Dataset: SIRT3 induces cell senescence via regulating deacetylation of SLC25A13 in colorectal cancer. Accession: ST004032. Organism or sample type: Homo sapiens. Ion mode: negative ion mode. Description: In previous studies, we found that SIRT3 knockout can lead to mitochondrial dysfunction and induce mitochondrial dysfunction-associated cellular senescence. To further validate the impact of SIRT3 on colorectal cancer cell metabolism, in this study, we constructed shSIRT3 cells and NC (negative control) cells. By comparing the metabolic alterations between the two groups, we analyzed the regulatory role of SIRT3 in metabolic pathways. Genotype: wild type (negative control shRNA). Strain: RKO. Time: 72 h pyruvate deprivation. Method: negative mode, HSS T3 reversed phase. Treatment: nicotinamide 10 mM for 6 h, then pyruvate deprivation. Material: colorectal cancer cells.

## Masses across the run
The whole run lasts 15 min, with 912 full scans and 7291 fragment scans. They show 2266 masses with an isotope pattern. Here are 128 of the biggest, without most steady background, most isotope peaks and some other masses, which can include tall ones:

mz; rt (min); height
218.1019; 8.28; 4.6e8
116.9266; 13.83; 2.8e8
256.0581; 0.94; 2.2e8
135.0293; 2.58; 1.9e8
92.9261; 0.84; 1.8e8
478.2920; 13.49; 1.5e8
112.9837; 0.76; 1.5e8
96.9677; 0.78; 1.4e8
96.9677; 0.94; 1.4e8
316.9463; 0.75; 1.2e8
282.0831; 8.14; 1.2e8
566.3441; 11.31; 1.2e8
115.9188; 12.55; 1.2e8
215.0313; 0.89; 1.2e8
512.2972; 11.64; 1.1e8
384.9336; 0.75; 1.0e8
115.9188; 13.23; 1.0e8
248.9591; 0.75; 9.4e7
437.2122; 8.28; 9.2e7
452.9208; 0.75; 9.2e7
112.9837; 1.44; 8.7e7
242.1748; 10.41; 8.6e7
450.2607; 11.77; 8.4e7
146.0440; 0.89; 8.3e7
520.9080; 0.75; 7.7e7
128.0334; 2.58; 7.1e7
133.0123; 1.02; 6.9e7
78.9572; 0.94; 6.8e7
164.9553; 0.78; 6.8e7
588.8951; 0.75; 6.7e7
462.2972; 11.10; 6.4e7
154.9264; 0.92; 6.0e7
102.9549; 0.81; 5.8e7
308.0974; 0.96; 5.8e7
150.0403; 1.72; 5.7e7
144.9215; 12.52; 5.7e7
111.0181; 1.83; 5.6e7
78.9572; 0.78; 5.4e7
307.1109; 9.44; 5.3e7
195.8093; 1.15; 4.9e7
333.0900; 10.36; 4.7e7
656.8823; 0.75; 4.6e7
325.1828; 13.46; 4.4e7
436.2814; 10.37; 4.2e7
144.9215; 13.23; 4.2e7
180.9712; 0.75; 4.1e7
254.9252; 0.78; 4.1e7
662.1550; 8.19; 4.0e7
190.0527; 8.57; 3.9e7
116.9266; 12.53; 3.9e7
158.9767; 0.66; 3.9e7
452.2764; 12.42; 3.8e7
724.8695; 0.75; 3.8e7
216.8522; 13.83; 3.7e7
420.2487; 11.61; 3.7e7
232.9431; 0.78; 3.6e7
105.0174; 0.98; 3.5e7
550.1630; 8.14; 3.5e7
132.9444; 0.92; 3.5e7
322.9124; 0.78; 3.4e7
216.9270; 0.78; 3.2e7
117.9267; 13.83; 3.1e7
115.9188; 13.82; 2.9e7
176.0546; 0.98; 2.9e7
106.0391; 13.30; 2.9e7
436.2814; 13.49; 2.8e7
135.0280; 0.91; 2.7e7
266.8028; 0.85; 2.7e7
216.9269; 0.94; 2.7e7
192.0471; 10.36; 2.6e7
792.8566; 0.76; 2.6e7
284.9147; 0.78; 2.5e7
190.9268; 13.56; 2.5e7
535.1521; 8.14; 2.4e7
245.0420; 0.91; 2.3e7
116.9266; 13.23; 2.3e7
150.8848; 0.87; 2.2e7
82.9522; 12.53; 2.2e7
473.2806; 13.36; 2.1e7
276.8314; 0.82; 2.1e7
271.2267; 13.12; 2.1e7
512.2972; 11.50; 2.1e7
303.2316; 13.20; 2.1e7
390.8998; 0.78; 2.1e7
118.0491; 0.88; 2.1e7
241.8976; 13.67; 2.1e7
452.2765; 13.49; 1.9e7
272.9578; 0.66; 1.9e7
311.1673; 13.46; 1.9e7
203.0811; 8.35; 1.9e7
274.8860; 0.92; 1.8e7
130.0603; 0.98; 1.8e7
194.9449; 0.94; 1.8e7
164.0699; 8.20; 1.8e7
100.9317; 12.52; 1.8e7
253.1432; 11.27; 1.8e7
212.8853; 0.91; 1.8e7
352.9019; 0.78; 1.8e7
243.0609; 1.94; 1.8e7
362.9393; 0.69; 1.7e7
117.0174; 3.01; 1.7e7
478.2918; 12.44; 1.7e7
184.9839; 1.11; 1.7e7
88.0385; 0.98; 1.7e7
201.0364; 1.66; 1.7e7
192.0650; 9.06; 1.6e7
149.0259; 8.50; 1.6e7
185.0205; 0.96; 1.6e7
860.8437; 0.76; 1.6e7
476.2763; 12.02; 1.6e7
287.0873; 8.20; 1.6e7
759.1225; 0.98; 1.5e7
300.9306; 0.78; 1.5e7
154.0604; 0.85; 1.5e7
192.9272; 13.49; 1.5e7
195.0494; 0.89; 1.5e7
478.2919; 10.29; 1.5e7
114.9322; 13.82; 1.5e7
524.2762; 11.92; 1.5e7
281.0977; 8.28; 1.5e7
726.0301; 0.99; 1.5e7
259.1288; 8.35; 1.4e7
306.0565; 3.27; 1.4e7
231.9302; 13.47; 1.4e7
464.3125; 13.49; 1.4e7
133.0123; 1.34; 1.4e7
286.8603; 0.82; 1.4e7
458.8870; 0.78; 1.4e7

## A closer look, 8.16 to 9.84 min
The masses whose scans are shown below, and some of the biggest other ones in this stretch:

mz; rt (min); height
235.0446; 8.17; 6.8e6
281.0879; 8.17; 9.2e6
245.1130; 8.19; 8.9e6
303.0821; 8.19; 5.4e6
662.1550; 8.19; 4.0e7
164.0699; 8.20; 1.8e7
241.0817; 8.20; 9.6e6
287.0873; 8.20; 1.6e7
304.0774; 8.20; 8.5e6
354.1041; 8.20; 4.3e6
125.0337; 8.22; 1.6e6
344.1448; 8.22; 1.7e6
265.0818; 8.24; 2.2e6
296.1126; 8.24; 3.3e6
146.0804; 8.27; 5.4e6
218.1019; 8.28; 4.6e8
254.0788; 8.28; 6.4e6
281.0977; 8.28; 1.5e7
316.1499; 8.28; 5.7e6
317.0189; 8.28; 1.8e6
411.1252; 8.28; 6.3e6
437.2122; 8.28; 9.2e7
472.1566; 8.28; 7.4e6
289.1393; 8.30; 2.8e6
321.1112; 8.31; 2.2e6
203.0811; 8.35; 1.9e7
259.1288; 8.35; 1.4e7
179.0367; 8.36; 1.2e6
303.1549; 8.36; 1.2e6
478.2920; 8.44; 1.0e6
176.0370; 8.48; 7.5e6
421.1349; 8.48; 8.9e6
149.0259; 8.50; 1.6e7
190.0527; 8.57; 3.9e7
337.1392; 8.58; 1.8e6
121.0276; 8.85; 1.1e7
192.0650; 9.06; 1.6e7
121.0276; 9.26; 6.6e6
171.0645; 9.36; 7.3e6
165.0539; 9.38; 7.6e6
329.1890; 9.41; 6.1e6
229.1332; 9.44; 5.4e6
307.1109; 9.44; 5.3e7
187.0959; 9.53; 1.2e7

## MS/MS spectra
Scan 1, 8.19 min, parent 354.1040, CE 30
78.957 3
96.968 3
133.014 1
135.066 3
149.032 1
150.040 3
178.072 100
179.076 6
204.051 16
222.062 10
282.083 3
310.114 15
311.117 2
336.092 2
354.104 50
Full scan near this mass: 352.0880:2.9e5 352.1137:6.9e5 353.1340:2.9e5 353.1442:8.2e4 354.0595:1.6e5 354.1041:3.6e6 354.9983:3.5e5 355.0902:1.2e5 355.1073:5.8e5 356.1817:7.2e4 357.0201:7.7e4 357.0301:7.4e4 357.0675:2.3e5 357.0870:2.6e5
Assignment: C13H16N5O7-; most likely C13H17N5O7 as [M-H]-. No structure assigned. (p = 0.98). Likely class: Purine nucleosides.
Peak formulas, by exact mass:
354.104 C13H16N5O7- precursor
222.062 C8H8N5O3-
204.051 C8H6N5O2-
178.072 C7H8N5O-
Ranked candidates for C13H17N5O7 [M-H]-:
0.17 CC(Nc1nc(O)c2ncn(C3OC(CO)C(O)C3O)c2n1)C(=O)O
0.03 CC(C(=O)O)C12N=CN(C3OC(CO)C(O)C3O)C1=NC(=N)NC2=O
0.80 none of these

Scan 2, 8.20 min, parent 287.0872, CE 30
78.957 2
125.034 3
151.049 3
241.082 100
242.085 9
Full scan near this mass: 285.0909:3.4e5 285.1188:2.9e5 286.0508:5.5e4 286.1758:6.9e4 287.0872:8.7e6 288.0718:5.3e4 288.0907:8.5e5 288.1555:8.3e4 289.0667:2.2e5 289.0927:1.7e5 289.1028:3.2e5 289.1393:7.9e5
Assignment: The ion is C11H15N2O7-. (p = 1.00). Likely class: Pyrimidine nucleosides.
Peak formulas, by exact mass:
241.082 C10H13N2O5- (CH2O2 lost)

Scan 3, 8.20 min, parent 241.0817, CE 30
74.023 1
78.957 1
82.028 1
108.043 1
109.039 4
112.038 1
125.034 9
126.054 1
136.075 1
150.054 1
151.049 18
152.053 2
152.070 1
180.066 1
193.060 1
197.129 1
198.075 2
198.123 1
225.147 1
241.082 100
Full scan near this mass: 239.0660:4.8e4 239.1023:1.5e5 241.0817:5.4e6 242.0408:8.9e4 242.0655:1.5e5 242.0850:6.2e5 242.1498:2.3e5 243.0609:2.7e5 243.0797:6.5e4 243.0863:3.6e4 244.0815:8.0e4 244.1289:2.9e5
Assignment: Comes out with scan 2, and the two masses fit one molecule, C10H14N2O5, as [M+HCOO]- there and [M-H]- here. [M-H]- of C10H14N2O5, probably Thymidine, Cc1cn(C2CC(O)C(CO)O2)c(=O)[nH]c1=O. Another ion of the same compound would help confirm this. (p = 0.79).
Peak formulas, by exact mass:
241.082 C10H13N2O5- precursor
198.075 C9H12NO4- (HNCO lost)
151.049 C7H7N2O2- (C3H6O3 lost)
109.039 C5H5N2O-

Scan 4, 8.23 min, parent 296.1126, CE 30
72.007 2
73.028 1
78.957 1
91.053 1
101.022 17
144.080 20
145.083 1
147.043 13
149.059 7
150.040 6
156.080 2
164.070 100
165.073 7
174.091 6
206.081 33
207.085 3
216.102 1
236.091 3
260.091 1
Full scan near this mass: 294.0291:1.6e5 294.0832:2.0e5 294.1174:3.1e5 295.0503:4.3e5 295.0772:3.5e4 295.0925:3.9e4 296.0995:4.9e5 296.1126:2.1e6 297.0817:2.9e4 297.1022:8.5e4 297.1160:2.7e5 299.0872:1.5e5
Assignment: C14H18NO6-; most likely C14H19NO6 as [M-H]-. No structure assigned. (p = 0.96). Likely class: Carboxylic acids and derivatives.
Peak formulas, by exact mass:
206.081 C11H12NO3- (C3H6O3 lost)
174.091 C11H12NO-
164.070 C9H10NO2-
150.040 C4H8NO5-
149.059 C9H9O2-
147.043 C9H7O2-
144.080 C10H10N-
Ranked candidates for C14H19NO6 [M-H]-:
0.25 O=C(O)C(Cc1ccccc1)NC1OC(CO)C(O)C1O
0.15 O=C(O)C(Cc1ccccc1)NCC(=O)C(O)C(O)CO
0.09 O=C(O)C(Cc1ccccc1)NCC1(O)OCC(O)C1O
0.04 O=C(O)C(Cc1ccccc1)NC1OCC(O)C(O)C1O (in silico)
0.47 none of these

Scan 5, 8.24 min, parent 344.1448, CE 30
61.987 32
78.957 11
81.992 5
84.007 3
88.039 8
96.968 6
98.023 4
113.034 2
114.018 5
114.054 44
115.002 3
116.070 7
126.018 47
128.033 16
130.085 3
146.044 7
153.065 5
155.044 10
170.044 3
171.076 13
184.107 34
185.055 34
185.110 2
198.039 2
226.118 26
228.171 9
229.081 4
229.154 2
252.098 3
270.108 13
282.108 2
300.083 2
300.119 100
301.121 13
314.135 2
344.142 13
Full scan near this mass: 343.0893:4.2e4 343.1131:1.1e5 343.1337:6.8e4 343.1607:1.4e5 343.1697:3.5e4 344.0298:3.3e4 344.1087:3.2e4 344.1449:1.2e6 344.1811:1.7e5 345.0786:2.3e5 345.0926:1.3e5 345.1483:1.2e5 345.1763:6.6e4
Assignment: The ion is C14H22N3O7-. (p = 0.99).
Peak formulas, by exact mass:
344.142 C14H22N3O7- precursor
300.119 C12H18N3O6- (C2H4O lost)
270.108 C11H16N3O5- (C3H6O2 lost)
229.081 C9H13N2O5-
228.171 C11H22N3O2-
226.118 C10H16N3O3-
185.055 C7H9N2O4-
184.107 C8H14N3O2-
171.076 C7H11N2O3-
155.044 C6H7N2O3-
146.044 C5H8NO4-
128.033 C5H6NO3-

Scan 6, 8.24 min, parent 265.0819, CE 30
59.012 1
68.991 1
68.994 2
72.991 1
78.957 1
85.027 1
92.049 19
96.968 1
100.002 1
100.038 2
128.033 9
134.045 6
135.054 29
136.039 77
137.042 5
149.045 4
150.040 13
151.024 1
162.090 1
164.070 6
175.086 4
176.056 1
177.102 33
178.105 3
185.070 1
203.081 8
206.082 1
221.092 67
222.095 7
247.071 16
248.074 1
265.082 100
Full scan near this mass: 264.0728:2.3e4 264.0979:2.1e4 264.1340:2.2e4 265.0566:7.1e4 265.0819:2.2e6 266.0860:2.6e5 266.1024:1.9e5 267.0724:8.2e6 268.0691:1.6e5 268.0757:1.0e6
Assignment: C12H14N2O5, seen as [M-H]-; assigned to Aminobenzoyl-glutamate, Nc1ccc(C(=O)NC(CCC(=O)O)C(=O)O)cc1. (p = 0.93). Likely class: Carboxylic acids and derivatives.
Peak formulas, by exact mass:
265.082 C12H13N2O5- precursor
247.071 C12H11N2O4- (H2O lost)
221.092 C11H13N2O3- (CO2 lost)
203.081 C11H11N2O2- (CH2O3 lost)
177.102 C10H13N2O- (C2O4 lost)
175.086 C10H11N2O- (C2H2O4 lost)
164.070 C9H10NO2-
150.040 C4H8NO5-
149.045 C5H9O5-
136.039 C7H6NO2-
135.054 C7H7N2O-
134.045 C4H8NO4-
128.033 C5H6NO3-
Ranked candidates for C12H14N2O5 [M-H]-:
0.93 Aminobenzoyl-glutamate, Nc1ccc(C(=O)NC(CCC(=O)O)C(=O)O)cc1
0.07 none of these

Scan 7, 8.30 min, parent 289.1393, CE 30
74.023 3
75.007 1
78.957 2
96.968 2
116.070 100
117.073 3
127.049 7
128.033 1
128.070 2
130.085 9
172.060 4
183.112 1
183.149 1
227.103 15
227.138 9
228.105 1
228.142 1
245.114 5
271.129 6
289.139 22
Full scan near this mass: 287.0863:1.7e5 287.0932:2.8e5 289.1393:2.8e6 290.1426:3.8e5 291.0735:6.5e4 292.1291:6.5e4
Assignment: Best ion formula, uncertain: C12H21N2O6-.

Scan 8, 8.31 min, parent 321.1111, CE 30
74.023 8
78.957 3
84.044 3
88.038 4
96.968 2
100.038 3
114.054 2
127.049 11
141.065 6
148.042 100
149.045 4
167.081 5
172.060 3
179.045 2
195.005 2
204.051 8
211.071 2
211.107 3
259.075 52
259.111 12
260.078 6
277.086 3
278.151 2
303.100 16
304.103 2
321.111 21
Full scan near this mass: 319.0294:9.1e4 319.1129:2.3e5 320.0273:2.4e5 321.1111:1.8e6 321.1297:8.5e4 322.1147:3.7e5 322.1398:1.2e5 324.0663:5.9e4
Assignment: C12H21N2O6S-; most likely C12H22N2O6S as [M-H]-. No structure assigned. (p = 0.81). Likely class: Carboxylic acids and derivatives.
Peak formulas, by exact mass:
321.111 C12H21N2O6S- precursor
303.100 C12H19N2O5S- (H2O lost)
259.111 C11H19N2O3S- (CH2O3 lost)
259.075 C10H15N2O4S- (C2H6O2 lost)
167.081 C8H11N2O2-
148.042 C5H10NO2S-
127.049 C5H7N2O2-

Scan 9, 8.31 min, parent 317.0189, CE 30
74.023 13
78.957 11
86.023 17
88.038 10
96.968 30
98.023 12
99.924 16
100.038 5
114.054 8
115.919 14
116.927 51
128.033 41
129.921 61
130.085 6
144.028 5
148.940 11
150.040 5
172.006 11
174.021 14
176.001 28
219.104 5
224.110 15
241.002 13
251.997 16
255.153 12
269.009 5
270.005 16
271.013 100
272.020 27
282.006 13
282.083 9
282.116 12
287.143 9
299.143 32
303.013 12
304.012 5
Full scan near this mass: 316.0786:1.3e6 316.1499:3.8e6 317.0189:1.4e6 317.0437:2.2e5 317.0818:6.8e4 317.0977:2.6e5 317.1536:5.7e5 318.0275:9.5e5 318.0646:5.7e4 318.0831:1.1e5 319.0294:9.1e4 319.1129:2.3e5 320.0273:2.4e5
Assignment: Neutral losses: CH2O2 to 271.013, C2H8NO4P to 176.001.

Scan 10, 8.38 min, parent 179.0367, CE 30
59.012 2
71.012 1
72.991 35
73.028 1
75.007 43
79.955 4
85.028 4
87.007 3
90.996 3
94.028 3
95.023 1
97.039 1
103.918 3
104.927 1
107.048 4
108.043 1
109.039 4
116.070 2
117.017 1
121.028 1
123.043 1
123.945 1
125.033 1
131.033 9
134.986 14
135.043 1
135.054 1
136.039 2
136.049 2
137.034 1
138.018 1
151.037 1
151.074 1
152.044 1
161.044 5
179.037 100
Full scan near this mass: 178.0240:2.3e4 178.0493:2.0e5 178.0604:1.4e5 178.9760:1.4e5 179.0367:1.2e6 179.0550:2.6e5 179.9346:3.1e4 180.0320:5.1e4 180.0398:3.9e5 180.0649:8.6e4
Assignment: Neutral losses: CH4S to 131.033.

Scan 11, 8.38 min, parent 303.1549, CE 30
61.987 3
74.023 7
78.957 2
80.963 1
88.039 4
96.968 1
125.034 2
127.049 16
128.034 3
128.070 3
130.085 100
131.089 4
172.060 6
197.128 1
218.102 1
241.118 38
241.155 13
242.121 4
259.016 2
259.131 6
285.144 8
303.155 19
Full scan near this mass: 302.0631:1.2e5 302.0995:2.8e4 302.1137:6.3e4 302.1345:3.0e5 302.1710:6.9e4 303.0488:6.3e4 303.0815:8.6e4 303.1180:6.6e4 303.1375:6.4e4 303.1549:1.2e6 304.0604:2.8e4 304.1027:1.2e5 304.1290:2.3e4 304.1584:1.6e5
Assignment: C13H23N2O6-; most likely C13H24N2O6 as [M-H]-. No structure assigned. (p = 0.99). Likely class: Carboxylic acids and derivatives.
Peak formulas, by exact mass:
303.155 C13H23N2O6- precursor
285.144 C13H21N2O5- (H2O lost)
241.155 C12H21N2O3- (CH2O3 lost)
241.118 C11H17N2O4- (C2H6O2 lost)
172.060 C7H10NO4-
130.085 C6H12NO2-
127.049 C5H7N2O2-

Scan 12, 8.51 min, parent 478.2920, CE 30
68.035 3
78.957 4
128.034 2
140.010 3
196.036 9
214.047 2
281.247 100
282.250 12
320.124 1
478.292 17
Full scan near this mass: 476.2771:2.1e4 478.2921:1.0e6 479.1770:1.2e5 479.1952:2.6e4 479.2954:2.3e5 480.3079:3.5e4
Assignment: Fragments are those of a lysophosphatidylethanolamine. Mass fits LPE 18:1, C23H46NO7P, as [M-H]-.
Peak formulas, by exact mass:
478.292 C23H45NO7P- precursor
281.247 C18H33O2-
196.036 C5H11NO5P-

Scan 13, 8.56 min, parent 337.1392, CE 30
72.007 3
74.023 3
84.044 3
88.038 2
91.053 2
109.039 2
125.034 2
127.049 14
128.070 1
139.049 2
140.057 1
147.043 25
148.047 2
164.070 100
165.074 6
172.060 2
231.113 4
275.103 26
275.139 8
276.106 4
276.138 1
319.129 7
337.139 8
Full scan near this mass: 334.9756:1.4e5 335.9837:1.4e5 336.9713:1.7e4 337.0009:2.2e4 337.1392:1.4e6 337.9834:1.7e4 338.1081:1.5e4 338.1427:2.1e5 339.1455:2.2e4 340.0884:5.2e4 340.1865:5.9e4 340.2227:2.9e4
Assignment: C16H21N2O6-; most likely C16H22N2O6 as [M-H]-. No structure assigned. (p = 0.75). Likely class: Carboxylic acids and derivatives.
Peak formulas, by exact mass:
337.139 C16H21N2O6- precursor
319.129 C16H19N2O5- (H2O lost)
275.139 C15H19N2O3- (CH2O3 lost)
231.113 C13H15N2O2-
164.070 C9H10NO2-
147.043 C9H7O2-
127.049 C5H7N2O2-

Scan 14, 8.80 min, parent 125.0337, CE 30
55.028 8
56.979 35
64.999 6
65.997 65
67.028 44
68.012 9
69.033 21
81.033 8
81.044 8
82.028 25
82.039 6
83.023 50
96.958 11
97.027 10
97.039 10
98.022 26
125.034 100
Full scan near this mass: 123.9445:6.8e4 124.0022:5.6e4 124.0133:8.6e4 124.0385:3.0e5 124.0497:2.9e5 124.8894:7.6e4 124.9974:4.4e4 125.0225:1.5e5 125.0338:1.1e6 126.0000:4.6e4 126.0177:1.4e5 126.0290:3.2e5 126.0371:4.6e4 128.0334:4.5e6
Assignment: Neutral losses: HCN to 98.022, CO to 97.039, C2H2O to 83.023, HNCO to 82.028.

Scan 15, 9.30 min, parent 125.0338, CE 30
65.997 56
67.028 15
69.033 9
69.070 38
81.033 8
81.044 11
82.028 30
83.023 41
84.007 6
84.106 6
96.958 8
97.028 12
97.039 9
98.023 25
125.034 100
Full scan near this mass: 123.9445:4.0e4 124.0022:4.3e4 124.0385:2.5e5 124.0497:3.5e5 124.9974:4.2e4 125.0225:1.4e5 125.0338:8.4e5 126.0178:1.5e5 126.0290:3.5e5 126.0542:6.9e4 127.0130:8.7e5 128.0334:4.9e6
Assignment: Neutral losses: HCN to 98.023, C2H2O to 83.023, HNCO to 82.028, CO2 to 81.044.

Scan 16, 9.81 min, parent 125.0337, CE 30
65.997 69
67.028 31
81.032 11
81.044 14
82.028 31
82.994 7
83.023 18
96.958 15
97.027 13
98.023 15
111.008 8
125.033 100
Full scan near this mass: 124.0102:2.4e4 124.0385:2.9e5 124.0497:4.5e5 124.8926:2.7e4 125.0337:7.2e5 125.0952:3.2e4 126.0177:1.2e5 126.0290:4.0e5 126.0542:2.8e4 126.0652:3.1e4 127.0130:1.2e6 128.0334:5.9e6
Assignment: Neutral losses: HCN to 98.023, C2H2O to 83.023, HNCO to 82.028, CO2 to 81.044.

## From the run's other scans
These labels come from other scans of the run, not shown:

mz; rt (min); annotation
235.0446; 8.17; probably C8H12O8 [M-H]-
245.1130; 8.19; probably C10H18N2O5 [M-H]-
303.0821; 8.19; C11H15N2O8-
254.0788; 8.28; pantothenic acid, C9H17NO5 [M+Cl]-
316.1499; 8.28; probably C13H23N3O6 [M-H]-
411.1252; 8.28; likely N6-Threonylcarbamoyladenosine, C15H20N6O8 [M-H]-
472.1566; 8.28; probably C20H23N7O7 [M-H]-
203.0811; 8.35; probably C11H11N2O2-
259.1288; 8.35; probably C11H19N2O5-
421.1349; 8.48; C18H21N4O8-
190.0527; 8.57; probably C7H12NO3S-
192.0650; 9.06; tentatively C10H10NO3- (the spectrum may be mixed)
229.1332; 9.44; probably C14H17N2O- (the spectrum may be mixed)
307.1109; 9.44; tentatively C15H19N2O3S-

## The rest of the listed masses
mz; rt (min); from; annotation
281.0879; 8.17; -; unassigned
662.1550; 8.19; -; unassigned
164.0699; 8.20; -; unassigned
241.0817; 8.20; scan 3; likely Thymidine, C10H14N2O5 [M-H]-
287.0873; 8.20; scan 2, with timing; probably [M+HCOO]- of the molecule that gives 241.0817 (likely Thymidine)
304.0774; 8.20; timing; probably [M+NO3]- of the molecule that gives 241.0817 (likely Thymidine)
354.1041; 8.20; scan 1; probably C13H17N5O7 [M-H]-
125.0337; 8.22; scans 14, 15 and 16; unassigned
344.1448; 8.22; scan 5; C14H22N3O7-
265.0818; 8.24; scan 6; Aminobenzoyl-glutamate, C12H14N2O5 [M-H]-
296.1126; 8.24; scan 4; probably C14H19NO6 [M-H]-
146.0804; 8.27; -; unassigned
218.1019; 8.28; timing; probably [M-H]- of the molecule that gives 254.0788 (pantothenic acid)
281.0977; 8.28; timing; probably [M+NO3]- of the molecule that gives 254.0788 (pantothenic acid)
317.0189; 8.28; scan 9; unassigned
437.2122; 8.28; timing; probably [2M-H]- of the molecule that gives 254.0788 (pantothenic acid)
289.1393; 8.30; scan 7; tentatively C12H21N2O6-
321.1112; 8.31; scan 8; probably C12H22N2O6S [M-H]-
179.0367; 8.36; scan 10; unassigned
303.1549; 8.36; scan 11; probably C13H24N2O6 [M-H]-
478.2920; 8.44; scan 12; LPE 18:1, C23H46NO7P [M-H]-
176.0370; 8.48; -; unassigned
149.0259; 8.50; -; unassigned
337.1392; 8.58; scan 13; probably C16H22N2O6 [M-H]-
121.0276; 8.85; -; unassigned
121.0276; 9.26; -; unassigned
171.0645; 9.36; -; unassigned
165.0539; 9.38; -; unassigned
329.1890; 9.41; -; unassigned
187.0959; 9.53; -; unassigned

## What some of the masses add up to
- At 8.20 min, 3 masses probably come from one molecule, likely Thymidine (C10H14N2O5): 241.0817 [M-H]-, 287.0873 [M+HCOO]- and 304.0774 [M+NO3]-.
- At 8.28 min, 4 masses probably come from one molecule, pantothenic acid (C9H17NO5): 254.0788 [M+Cl]-, 218.1019 [M-H]-, 281.0977 [M+NO3]- and 437.2122 [2M-H]-.